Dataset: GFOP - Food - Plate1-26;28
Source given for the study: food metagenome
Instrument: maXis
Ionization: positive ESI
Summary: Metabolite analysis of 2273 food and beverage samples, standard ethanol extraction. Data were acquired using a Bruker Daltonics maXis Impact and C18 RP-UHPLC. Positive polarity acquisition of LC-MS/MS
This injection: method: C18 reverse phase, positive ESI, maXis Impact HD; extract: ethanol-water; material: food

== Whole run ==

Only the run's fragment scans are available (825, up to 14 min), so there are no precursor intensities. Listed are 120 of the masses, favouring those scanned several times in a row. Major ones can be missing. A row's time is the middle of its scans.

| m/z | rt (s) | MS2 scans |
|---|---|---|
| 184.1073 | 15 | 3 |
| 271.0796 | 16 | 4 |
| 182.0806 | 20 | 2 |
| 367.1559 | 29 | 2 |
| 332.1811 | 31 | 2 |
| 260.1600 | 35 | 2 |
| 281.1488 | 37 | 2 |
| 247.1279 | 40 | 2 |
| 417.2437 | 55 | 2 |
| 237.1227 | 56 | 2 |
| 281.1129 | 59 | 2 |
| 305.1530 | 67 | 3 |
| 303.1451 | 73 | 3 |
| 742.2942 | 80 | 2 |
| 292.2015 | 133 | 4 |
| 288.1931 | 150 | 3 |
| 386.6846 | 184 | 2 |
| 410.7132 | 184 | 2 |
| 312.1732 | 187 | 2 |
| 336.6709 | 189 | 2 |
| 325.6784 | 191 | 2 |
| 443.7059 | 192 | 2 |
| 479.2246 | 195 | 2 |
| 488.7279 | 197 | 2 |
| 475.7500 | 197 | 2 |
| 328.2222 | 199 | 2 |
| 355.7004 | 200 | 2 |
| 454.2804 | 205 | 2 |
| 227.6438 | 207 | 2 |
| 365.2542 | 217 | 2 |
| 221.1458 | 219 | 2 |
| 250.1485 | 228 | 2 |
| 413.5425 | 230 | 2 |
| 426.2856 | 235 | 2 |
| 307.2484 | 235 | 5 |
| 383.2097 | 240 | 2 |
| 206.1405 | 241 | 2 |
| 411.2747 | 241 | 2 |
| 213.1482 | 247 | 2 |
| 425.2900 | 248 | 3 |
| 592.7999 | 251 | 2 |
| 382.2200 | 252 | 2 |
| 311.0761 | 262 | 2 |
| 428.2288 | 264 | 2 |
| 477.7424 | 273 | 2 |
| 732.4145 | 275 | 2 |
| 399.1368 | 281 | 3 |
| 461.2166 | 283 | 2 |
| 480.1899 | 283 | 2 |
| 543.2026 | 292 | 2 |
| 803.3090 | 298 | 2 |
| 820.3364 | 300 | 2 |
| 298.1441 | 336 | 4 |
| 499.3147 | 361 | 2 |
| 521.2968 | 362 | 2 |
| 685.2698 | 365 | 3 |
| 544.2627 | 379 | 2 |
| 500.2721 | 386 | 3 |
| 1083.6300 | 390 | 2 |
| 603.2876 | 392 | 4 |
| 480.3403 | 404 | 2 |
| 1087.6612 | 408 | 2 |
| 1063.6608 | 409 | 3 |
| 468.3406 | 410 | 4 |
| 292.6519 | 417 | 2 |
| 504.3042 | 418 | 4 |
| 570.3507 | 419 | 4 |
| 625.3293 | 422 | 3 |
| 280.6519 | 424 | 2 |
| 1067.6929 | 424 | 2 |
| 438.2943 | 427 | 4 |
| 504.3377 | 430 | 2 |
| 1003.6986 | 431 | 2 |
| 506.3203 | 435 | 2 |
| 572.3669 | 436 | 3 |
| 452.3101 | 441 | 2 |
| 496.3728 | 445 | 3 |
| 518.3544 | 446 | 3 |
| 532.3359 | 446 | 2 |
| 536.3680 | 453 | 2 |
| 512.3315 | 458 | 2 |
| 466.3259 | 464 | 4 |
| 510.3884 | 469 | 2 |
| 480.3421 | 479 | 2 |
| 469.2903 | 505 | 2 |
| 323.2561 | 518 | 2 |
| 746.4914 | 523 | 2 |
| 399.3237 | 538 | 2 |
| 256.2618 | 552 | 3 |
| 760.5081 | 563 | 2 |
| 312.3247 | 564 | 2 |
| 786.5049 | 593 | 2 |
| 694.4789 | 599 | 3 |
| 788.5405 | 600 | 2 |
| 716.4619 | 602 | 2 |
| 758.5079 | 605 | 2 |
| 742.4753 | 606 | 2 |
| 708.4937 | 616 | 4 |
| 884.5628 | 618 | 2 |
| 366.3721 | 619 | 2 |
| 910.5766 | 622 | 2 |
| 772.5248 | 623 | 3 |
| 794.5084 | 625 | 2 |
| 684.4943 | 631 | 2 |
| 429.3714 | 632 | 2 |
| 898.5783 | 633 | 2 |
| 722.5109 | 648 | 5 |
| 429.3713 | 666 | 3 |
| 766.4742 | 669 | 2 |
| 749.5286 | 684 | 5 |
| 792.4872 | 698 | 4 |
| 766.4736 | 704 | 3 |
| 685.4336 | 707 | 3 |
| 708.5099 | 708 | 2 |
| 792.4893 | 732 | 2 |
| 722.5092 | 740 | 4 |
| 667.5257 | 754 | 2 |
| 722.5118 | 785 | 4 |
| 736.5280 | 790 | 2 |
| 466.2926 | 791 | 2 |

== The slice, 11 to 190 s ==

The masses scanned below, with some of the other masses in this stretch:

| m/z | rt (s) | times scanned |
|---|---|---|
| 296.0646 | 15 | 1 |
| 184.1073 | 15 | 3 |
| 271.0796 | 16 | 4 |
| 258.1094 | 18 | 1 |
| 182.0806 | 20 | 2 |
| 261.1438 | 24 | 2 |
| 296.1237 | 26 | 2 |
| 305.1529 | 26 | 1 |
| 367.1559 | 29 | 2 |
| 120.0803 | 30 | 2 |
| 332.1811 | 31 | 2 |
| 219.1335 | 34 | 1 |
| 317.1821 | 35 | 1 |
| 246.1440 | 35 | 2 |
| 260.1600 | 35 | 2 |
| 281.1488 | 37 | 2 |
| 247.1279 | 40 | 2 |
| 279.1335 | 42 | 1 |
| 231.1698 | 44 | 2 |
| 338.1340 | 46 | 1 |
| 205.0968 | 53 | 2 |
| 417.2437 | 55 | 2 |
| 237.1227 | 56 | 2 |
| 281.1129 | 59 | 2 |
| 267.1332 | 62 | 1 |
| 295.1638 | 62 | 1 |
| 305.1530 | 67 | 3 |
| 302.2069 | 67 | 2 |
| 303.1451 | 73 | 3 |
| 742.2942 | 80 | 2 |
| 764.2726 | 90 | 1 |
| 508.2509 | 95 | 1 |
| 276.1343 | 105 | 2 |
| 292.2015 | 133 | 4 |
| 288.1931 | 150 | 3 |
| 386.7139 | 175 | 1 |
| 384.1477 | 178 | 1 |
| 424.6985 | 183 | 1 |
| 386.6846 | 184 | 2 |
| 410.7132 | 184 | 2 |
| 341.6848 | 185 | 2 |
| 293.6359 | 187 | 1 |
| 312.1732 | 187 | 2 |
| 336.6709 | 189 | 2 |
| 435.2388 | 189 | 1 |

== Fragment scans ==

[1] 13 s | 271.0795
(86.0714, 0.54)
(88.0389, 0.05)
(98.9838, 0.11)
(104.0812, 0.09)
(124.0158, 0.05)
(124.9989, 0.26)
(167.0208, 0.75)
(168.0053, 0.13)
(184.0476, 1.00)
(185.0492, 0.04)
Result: Likely Lombricine, NC(N)=NCCOP(=O)(O)OCC(N)C(=O)O (C6H15N4O6P, [M+H]+).
Possible structures for C6H15N4O6P [M+H]+ (probability): Lombricine, NC(N)=NCCOP(=O)(O)OCC(N)C(=O)O, p=0.73; none of these, p=0.27
Peak formulas, by exact mass: m/z 86.0714 C3H8N3+; m/z 88.0389 C3H6NO2+; m/z 104.0812 C3H10N3O+; m/z 124.0158 C2H7NO3P+; m/z 167.0208 C3H8N2O4P+; m/z 168.0053 C3H7NO5P+; m/z 184.0476 C3H11N3O4P+ (loss of C3H5NO2)

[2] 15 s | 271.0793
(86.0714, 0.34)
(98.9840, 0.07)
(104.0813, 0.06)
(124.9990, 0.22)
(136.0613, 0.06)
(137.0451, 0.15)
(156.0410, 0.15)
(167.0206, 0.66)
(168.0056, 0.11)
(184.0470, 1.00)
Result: Likely Lombricine, NC(N)=NCCOP(=O)(O)OCC(N)C(=O)O (C6H15N4O6P, [M+H]+). Likely class: Carboxylic acids and derivatives.
Possible structures for C6H15N4O6P [M+H]+ (probability): Lombricine, NC(N)=NCCOP(=O)(O)OCC(N)C(=O)O, p=0.73; none of these, p=0.27
Peak formulas, by exact mass: m/z 86.0714 C3H8N3+; m/z 104.0813 C3H10N3O+; m/z 156.0410 C3H11NO4P+; m/z 167.0206 C3H8N2O4P+; m/z 168.0056 C3H7NO5P+; m/z 184.0470 C3H11N3O4P+ (loss of C3H5NO2)

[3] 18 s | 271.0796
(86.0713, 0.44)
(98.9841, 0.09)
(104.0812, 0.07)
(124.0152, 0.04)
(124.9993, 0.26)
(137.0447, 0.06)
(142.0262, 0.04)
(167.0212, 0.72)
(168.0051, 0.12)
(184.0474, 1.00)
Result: Likely Lombricine, NC(N)=NCCOP(=O)(O)OCC(N)C(=O)O (C6H15N4O6P, [M+H]+). Likely class: Carboxylic acids and derivatives.
Possible structures for C6H15N4O6P [M+H]+ (probability): Lombricine, NC(N)=NCCOP(=O)(O)OCC(N)C(=O)O, p=0.73; none of these, p=0.27
Peak formulas, by exact mass: m/z 86.0713 C3H8N3+; m/z 104.0812 C3H10N3O+; m/z 124.0152 C2H7NO3P+; m/z 167.0212 C3H8N2O4P+; m/z 168.0051 C3H7NO5P+; m/z 184.0474 C3H11N3O4P+ (loss of C3H5NO2)

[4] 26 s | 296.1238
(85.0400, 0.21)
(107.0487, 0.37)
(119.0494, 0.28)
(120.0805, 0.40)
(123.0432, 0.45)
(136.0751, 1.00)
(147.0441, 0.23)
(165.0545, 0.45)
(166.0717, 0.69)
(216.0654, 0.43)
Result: [M+H]+ of C13H17N3O5; a weak lead is Asparaginyl-Tyrosine, NC(=O)CC(N)C(=O)NC(Cc1ccc(O)cc1)C(=O)O or something close to it. Likely class: Carboxylic acids and derivatives.
Peak formulas, by exact mass: m/z 85.0400 C3H5N2O+; m/z 107.0487 C7H7O+; m/z 119.0494 C8H7O+; m/z 120.0805 C8H10N+; m/z 123.0432 C7H7O2+; m/z 136.0751 C8H10NO+; m/z 147.0441 C9H7O2+; m/z 165.0545 C9H9O3+; m/z 216.0654 C12H10NO3+

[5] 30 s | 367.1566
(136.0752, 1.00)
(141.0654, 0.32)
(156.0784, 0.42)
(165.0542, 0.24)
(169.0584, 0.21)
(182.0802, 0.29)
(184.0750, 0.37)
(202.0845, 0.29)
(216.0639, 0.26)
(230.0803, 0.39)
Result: Formula: undetermined. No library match.

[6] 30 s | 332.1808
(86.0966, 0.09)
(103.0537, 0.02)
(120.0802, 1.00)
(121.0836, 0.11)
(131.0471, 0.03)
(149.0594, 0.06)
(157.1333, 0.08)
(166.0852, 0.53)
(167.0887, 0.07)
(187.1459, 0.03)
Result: Low-mass fragments fit 157.1333 C8H17N2O+, 120.0802 C8H10N+, 86.0966 C5H12N+. Often a marker: 120.0802 (phenylalanine immonium); isomers are possible. Formula: undetermined. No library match.

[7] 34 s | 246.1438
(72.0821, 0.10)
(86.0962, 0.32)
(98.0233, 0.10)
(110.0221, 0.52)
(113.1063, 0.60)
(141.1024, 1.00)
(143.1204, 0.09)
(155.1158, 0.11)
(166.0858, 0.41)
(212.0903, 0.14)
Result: [M+H]+ of C10H19N3O4; a weak lead is Asn-Leu, CC(C)CC(NC(=O)C(N)CC(N)=O)C(=O)O or something close to it. Likely class: Carboxylic acids and derivatives.
Peak formulas, by exact mass: m/z 86.0962 C5H12N+; m/z 98.0233 C4H4NO2+; m/z 110.0221 C5H4NO2+; m/z 113.1063 C6H13N2+; m/z 141.1024 C7H13N2O+; m/z 155.1158 C8H15N2O+ (loss of C2H5NO3); m/z 166.0858 C9H12NO2+

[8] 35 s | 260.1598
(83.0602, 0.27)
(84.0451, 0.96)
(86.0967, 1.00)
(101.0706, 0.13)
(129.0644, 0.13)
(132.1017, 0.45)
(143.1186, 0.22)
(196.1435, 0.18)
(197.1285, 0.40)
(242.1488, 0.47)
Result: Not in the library, but it fragments like gamma-Glutamylleucine (CC(C)CC(NC(=O)CCC(N)C(=O)O)C(=O)O) offset by -0.9840 = +HN -O. Ion C11H22N3O4+, neutral C11H21N3O4. The link is tentative.
Peak formulas, by exact mass: m/z 83.0602 C4H7N2+; m/z 84.0451 C4H6NO+; m/z 86.0967 C5H12N+; m/z 101.0706 C4H9N2O+; m/z 129.0644 C5H9N2O2+; m/z 132.1017 C6H14NO2+; m/z 197.1285 C10H17N2O2+ (loss of CH5NO2); m/z 242.1488 C11H20N3O3+ (loss of H2O)

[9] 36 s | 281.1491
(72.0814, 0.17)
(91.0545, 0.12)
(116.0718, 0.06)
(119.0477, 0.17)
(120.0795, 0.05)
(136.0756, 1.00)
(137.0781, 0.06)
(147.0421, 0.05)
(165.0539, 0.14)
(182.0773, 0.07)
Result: [M+H]+ of Tyrosyl-Valine (C14H20N2O4); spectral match. CC(C)C(NC(=O)C(N)Cc1ccc(O)cc1)C(=O)O. Class: Organic acids and derivatives / Carboxylic acids and derivatives.
Peak formulas, by exact mass: m/z 72.0814 C4H10N+ valine immonium; m/z 91.0545 C7H7+ benzyl/tropylium; m/z 119.0477 C8H7O+; m/z 136.0756 C8H10NO+ tyrosine immonium; m/z 165.0539 C9H9O3+

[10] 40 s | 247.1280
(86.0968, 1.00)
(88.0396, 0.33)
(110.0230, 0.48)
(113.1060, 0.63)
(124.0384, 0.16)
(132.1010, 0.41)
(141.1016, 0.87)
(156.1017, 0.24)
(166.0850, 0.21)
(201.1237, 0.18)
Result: [M+H]+ of C10H18N2O5. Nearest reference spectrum aspartylleucine, CC(C)CC(NC(=O)C(N)CC(=O)O)C(=O)O; the fit is partial, so an isomer is as likely. Belongs to Organic acids and derivatives > Carboxylic acids and derivatives.
Peak formulas, by exact mass: m/z 86.0968 C5H12N+; m/z 88.0396 C3H6NO2+; m/z 110.0230 C5H4NO2+; m/z 113.1060 C6H13N2+; m/z 124.0384 C6H6NO2+; m/z 132.1010 C6H14NO2+; m/z 141.1016 C7H13N2O+; m/z 156.1017 C8H14NO2+ (loss of C2H5NO3); m/z 166.0850 C9H12NO2+

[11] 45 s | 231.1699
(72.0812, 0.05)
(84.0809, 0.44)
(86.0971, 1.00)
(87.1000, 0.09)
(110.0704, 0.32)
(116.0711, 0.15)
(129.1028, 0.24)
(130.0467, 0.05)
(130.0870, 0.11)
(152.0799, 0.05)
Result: Level 3: related to the [M+H]+ ion of H-Pro-Val-OH, CC(C)C(NC(=O)C1CCCN1)C(=O)O, with +CH4 (+16.0313 Da). Ion C11H23N2O3+, neutral C11H22N2O3. Treat the relationship as a lead only.
Peak formulas, by exact mass: m/z 72.0812 C4H10N+; m/z 84.0809 C5H10N+; m/z 86.0971 C5H12N+; m/z 116.0711 C5H10NO2+

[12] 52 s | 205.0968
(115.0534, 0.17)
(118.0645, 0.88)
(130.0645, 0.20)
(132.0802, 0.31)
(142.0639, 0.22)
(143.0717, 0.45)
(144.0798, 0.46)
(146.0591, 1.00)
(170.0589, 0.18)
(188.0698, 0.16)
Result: [M+H]+, C11H12N2O2, NC(Cc1c[nH]c2ccccc12)C(=O)O, Tryptophan [level 2] Stereochemistry is not determined. Belongs to Organoheterocyclic compounds / Indoles and derivatives.
Peak formulas, by exact mass: m/z 115.0534 C9H7+ (loss of C2H6N2O2); m/z 118.0645 C8H8N+ (piece *c1c[nH]c2ccccc12); m/z 130.0645 C9H8N+ indolylmethyl (quinolinium); m/z 132.0802 C9H10N+ (piece *Cc1c[nH]c2ccccc12); m/z 142.0639 C10H8N+ (loss of CH5NO2); m/z 144.0798 C10H10N+ (loss of CH3NO2); m/z 146.0591 C9H8NO+ (loss of C2H5NO); m/z 170.0589 C11H8NO+ (loss of H2O + NH3); m/z 188.0698 C11H10NO2+ (loss of NH3)

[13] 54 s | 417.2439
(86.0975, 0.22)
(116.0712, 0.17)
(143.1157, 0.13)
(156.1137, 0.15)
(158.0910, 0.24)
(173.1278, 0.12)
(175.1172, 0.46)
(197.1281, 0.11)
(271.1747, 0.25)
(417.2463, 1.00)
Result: Ion C17H33N6O6+, likely [M+H]+ of C17H32N6O6; structure open.
Peak formulas, by exact mass: m/z 143.1157 C7H15N2O+; m/z 158.0910 C6H12N3O2+; m/z 173.1278 C8H17N2O2+; m/z 175.1172 C6H15N4O2+; m/z 197.1281 C10H17N2O2+; m/z 271.1747 C12H23N4O3+; m/z 417.2463 C17H33N6O6+ precursor

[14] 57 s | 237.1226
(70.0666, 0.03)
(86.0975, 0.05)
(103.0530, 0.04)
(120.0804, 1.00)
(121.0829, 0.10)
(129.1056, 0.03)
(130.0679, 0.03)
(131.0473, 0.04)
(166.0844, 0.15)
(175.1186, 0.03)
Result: Ion C12H17N2O3+, likely [M+H]+ of C12H16N2O3; structure open. Likely class: Carboxylic acids and derivatives.
Possible structures for C12H16N2O3 [M+H]+ (probability): 2-(ethylcarbamoylamino)-3-phenylpropanoic acid, CCNC(=O)NC(Cc1ccccc1)C(=O)O, p=0.14; Ala-phe, CC(N)C(=O)NC(Cc1ccccc1)C(=O)O, p=0.11; beta-Ala-Phe, NCCC(=O)NC(Cc1ccccc1)C(=O)O, p=0.05; none of these, p=0.70
Peak formulas, by exact mass: m/z 120.0804 C8H10N+; m/z 166.0844 C9H12NO2+ (loss of C3H5NO)

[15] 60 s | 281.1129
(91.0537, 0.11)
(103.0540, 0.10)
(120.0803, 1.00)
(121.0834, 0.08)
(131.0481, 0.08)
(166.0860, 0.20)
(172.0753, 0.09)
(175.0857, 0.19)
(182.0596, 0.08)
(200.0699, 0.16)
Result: [M+H]+ of Asp-Phe (C13H16N2O5); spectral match. NC(CC(=O)O)C(O)=NC(Cc1ccccc1)C(=O)O. Compound class: Organic acids and derivatives / Carboxylic acids and derivatives.
Peak formulas, by exact mass: m/z 91.0537 C7H7+ benzyl/tropylium; m/z 103.0540 C8H7+; m/z 120.0803 C8H10N+ phenylalanine immonium; m/z 131.0481 C9H7O+; m/z 166.0860 C9H12NO2+; m/z 172.0753 C11H10NO+; m/z 175.0857 C10H11N2O+; m/z 182.0596 C12H8NO+; m/z 200.0699 C12H10NO2+

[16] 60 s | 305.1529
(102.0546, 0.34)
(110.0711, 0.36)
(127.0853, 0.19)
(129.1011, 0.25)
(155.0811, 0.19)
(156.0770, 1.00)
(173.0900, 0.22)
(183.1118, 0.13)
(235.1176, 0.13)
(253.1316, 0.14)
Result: Low-mass fragments fit 102.0546 C4H8NO2+. Formula: undetermined. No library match.

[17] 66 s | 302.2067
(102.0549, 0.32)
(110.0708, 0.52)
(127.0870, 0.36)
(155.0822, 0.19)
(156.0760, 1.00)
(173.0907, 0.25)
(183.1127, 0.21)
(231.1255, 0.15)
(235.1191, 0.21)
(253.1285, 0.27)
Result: Tentative composition C14H28N3O4+. A better scan would help confirm this.
Possible structures for C14H27N3O4 [M+H]+ (probability): Leu-Val-Ala, CC(C)CC(N)C(=O)NC(C(=O)NC(C)C(=O)O)C(C)C, p=0.10; CC(C)CC(N)C(=O)NCC(=O)NC(CC(C)C)C(=O)O, p=0.05; Ile-Gly-Ile, CCC(C)C(N)C(=O)NCC(=O)NC(C(=O)O)C(C)CC, p=0.04; Leu-Gly-Ile, CCC(C)C(NC(=O)CNC(=O)C(N)CC(C)C)C(=O)O, p=0.04; none of these, p=0.77
Peak formulas, by exact mass: m/z 102.0549 C4H8NO2+; m/z 110.0708 C5H8N3+; m/z 156.0760 C6H10N3O2+; m/z 173.0907 C7H13N2O3+; m/z 183.1127 C9H15N2O2+

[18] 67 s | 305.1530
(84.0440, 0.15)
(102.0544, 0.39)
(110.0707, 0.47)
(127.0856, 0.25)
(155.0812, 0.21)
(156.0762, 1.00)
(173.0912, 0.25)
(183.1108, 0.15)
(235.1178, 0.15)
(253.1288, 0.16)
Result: Low-mass fragments fit 102.0544 C4H8NO2+, 84.0440 C4H6NO+. Formula: undetermined. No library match.

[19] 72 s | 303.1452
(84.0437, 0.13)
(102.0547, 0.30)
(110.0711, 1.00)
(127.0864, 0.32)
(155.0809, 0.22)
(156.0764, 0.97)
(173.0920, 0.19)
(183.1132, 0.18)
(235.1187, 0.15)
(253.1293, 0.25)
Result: Low-mass fragments fit 102.0547 C4H8NO2+, 84.0437 C4H6NO+. Candidate ion formulas, none certain: C13H24N2O4P+, score 0.19. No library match.

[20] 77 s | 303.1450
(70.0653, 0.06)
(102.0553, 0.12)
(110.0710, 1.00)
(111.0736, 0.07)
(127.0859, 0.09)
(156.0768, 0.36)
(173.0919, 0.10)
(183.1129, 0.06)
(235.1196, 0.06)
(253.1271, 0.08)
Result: Level 4: C15H18N4O3 | [M+H]+.
Peak formulas, by exact mass: m/z 70.0653 C4H8N+; m/z 102.0553 C4H8NO2+; m/z 110.0710 C5H8N3+; m/z 127.0859 C6H11N2O+; m/z 173.0919 C7H13N2O3+; m/z 253.1271 C11H17N4O3+ (loss of C4H2)

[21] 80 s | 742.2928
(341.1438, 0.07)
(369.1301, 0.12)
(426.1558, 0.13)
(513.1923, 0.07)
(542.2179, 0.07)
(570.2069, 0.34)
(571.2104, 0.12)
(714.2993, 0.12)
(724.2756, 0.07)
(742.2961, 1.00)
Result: Losses from the precursor: H2O to 724.2756, CO to 714.2993. Formula: undetermined. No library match.

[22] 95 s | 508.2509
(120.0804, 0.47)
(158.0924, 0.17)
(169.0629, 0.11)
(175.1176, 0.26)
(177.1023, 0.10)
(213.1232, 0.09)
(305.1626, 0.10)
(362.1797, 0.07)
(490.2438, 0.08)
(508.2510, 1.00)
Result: Low-mass fragments fit 120.0804 C8H10N+. Often a marker: 120.0804 (phenylalanine immonium); isomers are possible. Formula: undetermined. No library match.

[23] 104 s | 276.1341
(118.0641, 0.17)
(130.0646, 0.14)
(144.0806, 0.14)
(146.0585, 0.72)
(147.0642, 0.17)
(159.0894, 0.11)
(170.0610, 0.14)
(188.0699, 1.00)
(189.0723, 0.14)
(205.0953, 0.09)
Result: Likely Alanyl-tryptophan, CC(N)C(=O)NC(Cc1c[nH]c2ccccc12)C(=O)O or a close isomer (C14H17N3O3, [M+H]+).
Peak formulas, by exact mass: m/z 118.0641 C8H8N+; m/z 130.0646 C9H8N+; m/z 144.0806 C10H10N+; m/z 146.0585 C9H8NO+; m/z 159.0894 C10H11N2+; m/z 188.0699 C11H10NO2+ (loss of C3H8N2O); m/z 205.0953 C11H13N2O2+ (loss of C3H5NO)

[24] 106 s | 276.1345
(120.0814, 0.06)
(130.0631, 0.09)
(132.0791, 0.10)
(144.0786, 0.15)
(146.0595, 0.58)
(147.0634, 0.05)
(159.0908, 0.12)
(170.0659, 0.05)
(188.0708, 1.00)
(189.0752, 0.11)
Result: Ion formula C14H18N3O3+; adduct and structure open.

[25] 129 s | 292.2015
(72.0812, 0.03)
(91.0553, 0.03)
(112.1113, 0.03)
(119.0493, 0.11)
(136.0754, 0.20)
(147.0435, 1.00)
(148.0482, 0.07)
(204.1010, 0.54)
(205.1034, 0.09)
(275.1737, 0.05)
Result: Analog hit: a known compound | NCCCCNCCCNC(=O)C=Cc1ccccc1 | [M+H]+ | delta +15.9949 | +O. That gives C16H25N3O2 ([M+H]+). Treat the relationship as a lead only.
Peak formulas, by exact mass: m/z 72.0812 C4H10N+; m/z 112.1113 C7H14N+; m/z 119.0493 C8H7O+; m/z 147.0435 C9H7O2+; m/z 204.1010 C12H14NO2+ (loss of C4H12N2); m/z 275.1737 C16H23N2O2+ (loss of NH3)

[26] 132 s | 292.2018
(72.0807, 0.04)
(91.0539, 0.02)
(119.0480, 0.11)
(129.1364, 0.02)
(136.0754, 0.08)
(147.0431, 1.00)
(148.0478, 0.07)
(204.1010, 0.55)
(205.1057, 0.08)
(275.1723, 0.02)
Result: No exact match. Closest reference: a known compound, NCCCCNCCCNC(=O)C=Cc1ccccc1 ([M+H]+ 276.2070), shifted by +15.9949 (+O). So [M+H]+ of C16H25N3O2. Suggests an extra oxygen (hydroxylated or oxidized form). The formula is firmer than the structure.
Peak formulas, by exact mass: m/z 72.0807 C4H10N+; m/z 119.0480 C8H7O+; m/z 147.0431 C9H7O2+; m/z 204.1010 C12H14NO2+ (loss of C4H12N2); m/z 275.1723 C16H23N2O2+ (loss of NH3)

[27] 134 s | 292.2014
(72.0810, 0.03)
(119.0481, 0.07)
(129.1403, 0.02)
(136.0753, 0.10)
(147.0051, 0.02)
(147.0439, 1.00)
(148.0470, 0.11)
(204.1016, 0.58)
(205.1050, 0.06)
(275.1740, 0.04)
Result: Ion C16H26N3O2+, likely [M+H]+ of C16H25N3O2; structure open.
Possible structures for C16H25N3O2 [M+H]+ (probability): p-Coumaroyl spermidine, NCCCNCCCCNC(=O)C=Cc1ccc(O)cc1, p=0.18; NCCCCNCCCNC(=O)C=Cc1ccc(O)cc1 (in silico), p=0.16; none of these, p=0.66
Peak formulas, by exact mass: m/z 119.0481 C8H7O+; m/z 136.0753 C8H10NO+; m/z 147.0439 C9H7O2+; m/z 204.1016 C12H14NO2+ (loss of C4H12N2)

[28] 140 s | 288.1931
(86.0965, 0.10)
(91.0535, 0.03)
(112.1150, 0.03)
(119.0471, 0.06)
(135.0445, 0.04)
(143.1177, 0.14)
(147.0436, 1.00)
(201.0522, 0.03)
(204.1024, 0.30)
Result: Low-mass fragments fit 143.1177 C7H15N2O+, 86.0965 C5H12N+. Formula: undetermined. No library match.

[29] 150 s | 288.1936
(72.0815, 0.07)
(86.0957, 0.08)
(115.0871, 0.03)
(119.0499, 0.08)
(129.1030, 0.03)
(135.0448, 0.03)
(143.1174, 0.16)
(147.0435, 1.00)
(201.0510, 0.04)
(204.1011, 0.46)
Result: Candidate ion formulas, none certain: C18H26NO2+, score 0.80. Top candidate: [M+H]+ of C18H25NO2. Assuming C18H26NO2+: peaks explained: 204.1011 C12H14NO2+, 147.0435 C9H7O2+, 86.0957 C5H12N+, 72.0815 C4H10N+. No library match.

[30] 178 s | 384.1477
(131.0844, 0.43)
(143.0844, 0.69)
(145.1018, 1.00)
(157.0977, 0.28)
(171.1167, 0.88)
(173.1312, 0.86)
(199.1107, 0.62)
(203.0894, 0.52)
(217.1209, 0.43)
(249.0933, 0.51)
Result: Ion C18H26NO6S+, likely [M+H]+ of C18H25NO6S; structure open.
Peak formulas, by exact mass: m/z 131.0844 C10H11+; m/z 143.0844 C11H11+; m/z 145.1018 C8H17S+; m/z 171.1167 C13H15+; m/z 173.1312 C13H17+; m/z 199.1107 C14H15O+; m/z 203.0894 C9H15O5+; m/z 217.1209 C14H17O2+; m/z 249.0933 C14H17O2S+

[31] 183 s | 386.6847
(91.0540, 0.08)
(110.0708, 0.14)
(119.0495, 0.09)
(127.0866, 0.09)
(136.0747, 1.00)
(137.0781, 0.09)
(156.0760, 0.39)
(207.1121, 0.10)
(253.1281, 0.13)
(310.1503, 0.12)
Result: Low-mass fragments fit 127.0866 C6H11N2O+, 91.0540 C7H7+. Formula: undetermined. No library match.

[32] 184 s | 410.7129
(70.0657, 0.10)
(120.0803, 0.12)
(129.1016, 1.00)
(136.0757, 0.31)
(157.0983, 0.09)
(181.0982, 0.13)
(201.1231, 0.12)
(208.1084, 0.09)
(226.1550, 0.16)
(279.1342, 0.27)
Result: Low-mass fragments fit 120.0803 C8H10N+, 70.0657 C4H8N+. Formula: undetermined. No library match.

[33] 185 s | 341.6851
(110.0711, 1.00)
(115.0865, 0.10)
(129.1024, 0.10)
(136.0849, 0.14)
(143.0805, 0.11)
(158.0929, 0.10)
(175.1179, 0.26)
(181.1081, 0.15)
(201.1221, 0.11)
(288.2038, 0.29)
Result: Low-mass fragments fit 129.1024 C6H13N2O+, 115.0865 C5H11N2O+. Formula: undetermined. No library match.

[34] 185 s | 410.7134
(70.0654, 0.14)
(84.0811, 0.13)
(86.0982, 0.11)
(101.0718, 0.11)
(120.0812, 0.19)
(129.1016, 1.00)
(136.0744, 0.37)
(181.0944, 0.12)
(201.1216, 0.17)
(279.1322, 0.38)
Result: Low-mass fragments fit 84.0811 C5H10N+, 70.0654 C4H8N+. Formula: undetermined. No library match.

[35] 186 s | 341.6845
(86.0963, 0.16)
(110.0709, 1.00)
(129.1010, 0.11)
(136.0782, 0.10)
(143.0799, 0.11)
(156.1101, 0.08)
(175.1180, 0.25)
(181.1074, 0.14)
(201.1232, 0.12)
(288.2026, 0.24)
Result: Low-mass fragments fit 86.0963 C5H12N+. Often a marker: 86.0963 (leucine or isoleucine immonium); isomers are possible. Formula: undetermined. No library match.

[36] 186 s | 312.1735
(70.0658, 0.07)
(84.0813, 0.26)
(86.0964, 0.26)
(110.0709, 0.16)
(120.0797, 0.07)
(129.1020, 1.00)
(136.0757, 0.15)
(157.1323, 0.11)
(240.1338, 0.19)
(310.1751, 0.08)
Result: Low-mass fragments fit 120.0797 C8H10N+, 86.0964 C5H12N+, 84.0813 C5H10N+, 70.0658 C4H8N+. Often a marker: 86.0964 (leucine or isoleucine immonium), 84.0813 (lysine or pipecolate immonium); isomers are possible. Formula: undetermined. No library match.

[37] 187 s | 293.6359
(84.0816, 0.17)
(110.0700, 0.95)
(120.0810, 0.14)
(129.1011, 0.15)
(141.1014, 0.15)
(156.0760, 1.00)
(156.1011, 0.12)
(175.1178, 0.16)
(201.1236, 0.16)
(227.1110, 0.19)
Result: Formula: undetermined. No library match.

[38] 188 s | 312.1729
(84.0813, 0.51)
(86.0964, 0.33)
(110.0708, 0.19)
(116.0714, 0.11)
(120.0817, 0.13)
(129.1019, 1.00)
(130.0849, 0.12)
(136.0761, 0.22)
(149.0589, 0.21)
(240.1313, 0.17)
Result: Low-mass fragments fit 86.0964 C5H12N+, 84.0813 C5H10N+. Often a marker: 86.0964 (leucine or isoleucine immonium), 84.0813 (lysine or pipecolate immonium); isomers are possible. Candidate ion formulas, none certain: C15H26N3O2S+, score 0.09. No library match.

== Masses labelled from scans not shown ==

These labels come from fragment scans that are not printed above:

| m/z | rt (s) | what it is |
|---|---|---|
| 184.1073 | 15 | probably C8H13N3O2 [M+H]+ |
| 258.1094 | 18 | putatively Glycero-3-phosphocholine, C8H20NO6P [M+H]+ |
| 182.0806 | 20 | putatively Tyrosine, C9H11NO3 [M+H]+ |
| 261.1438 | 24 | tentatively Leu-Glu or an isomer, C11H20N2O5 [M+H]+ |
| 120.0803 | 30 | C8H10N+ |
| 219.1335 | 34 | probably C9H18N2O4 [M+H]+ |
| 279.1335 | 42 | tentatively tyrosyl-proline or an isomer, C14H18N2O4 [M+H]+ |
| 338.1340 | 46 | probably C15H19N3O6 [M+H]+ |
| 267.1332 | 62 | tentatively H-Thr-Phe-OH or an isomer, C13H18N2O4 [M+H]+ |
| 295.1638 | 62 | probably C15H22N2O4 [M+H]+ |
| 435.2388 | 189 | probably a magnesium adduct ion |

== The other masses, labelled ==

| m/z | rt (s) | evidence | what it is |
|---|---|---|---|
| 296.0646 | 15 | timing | probably [M+K]+ of the molecule that gives 258.1094 (putatively Glycero-3-phosphocholine) |
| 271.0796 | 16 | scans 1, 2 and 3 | likely Lombricine, C6H15N4O6P [M+H]+ |
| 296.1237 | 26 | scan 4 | tentatively Asparaginyl-Tyrosine or an isomer, C13H17N3O5 [M+H]+ |
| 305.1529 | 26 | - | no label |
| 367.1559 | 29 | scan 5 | no label |
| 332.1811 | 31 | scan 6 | no label |
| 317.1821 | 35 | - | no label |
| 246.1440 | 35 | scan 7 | tentatively Asn-Leu or an isomer, C10H19N3O4 [M+H]+ |
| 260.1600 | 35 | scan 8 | C11H22N3O4+ |
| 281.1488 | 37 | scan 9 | putatively Tyrosyl-Valine, C14H20N2O4 [M+H]+ |
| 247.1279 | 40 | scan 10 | tentatively aspartylleucine or an isomer, C10H18N2O5 [M+H]+ |
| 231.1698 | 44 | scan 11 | probably C11H22N2O3 [M+H]+ |
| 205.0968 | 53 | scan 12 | putatively Tryptophan, C11H12N2O2 [M+H]+ |
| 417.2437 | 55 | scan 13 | probably C17H32N6O6 [M+H]+ |
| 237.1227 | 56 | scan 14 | probably C12H16N2O3 [M+H]+ |
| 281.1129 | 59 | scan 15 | putatively Asp-Phe, C13H16N2O5 [M+H]+ |
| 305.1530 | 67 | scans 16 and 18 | no label |
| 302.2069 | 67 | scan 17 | tentatively C14H28N3O4+ |
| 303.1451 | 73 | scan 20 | probably C15H18N4O3 [M+H]+ |
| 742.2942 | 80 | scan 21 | no label |
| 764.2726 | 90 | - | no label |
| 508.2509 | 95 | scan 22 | no label |
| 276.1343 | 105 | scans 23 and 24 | likely Alanyl-tryptophan or an isomer, C14H17N3O3 [M+H]+ |
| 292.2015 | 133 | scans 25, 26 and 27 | probably C16H25N3O2 [M+H]+ |
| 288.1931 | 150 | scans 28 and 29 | no label |
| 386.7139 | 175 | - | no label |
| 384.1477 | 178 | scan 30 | probably C18H25NO6S [M+H]+ |
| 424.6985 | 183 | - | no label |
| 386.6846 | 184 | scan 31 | no label |
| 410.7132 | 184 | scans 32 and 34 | no label |
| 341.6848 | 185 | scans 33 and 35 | no label |
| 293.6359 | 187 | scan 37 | no label |
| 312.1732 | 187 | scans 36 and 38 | no label |
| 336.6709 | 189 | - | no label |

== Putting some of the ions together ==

- At 18 s, 2 masses probably come from one molecule, putatively Glycero-3-phosphocholine (C8H20NO6P): 258.1094 [M+H]+ and 296.0646 [M+K]+.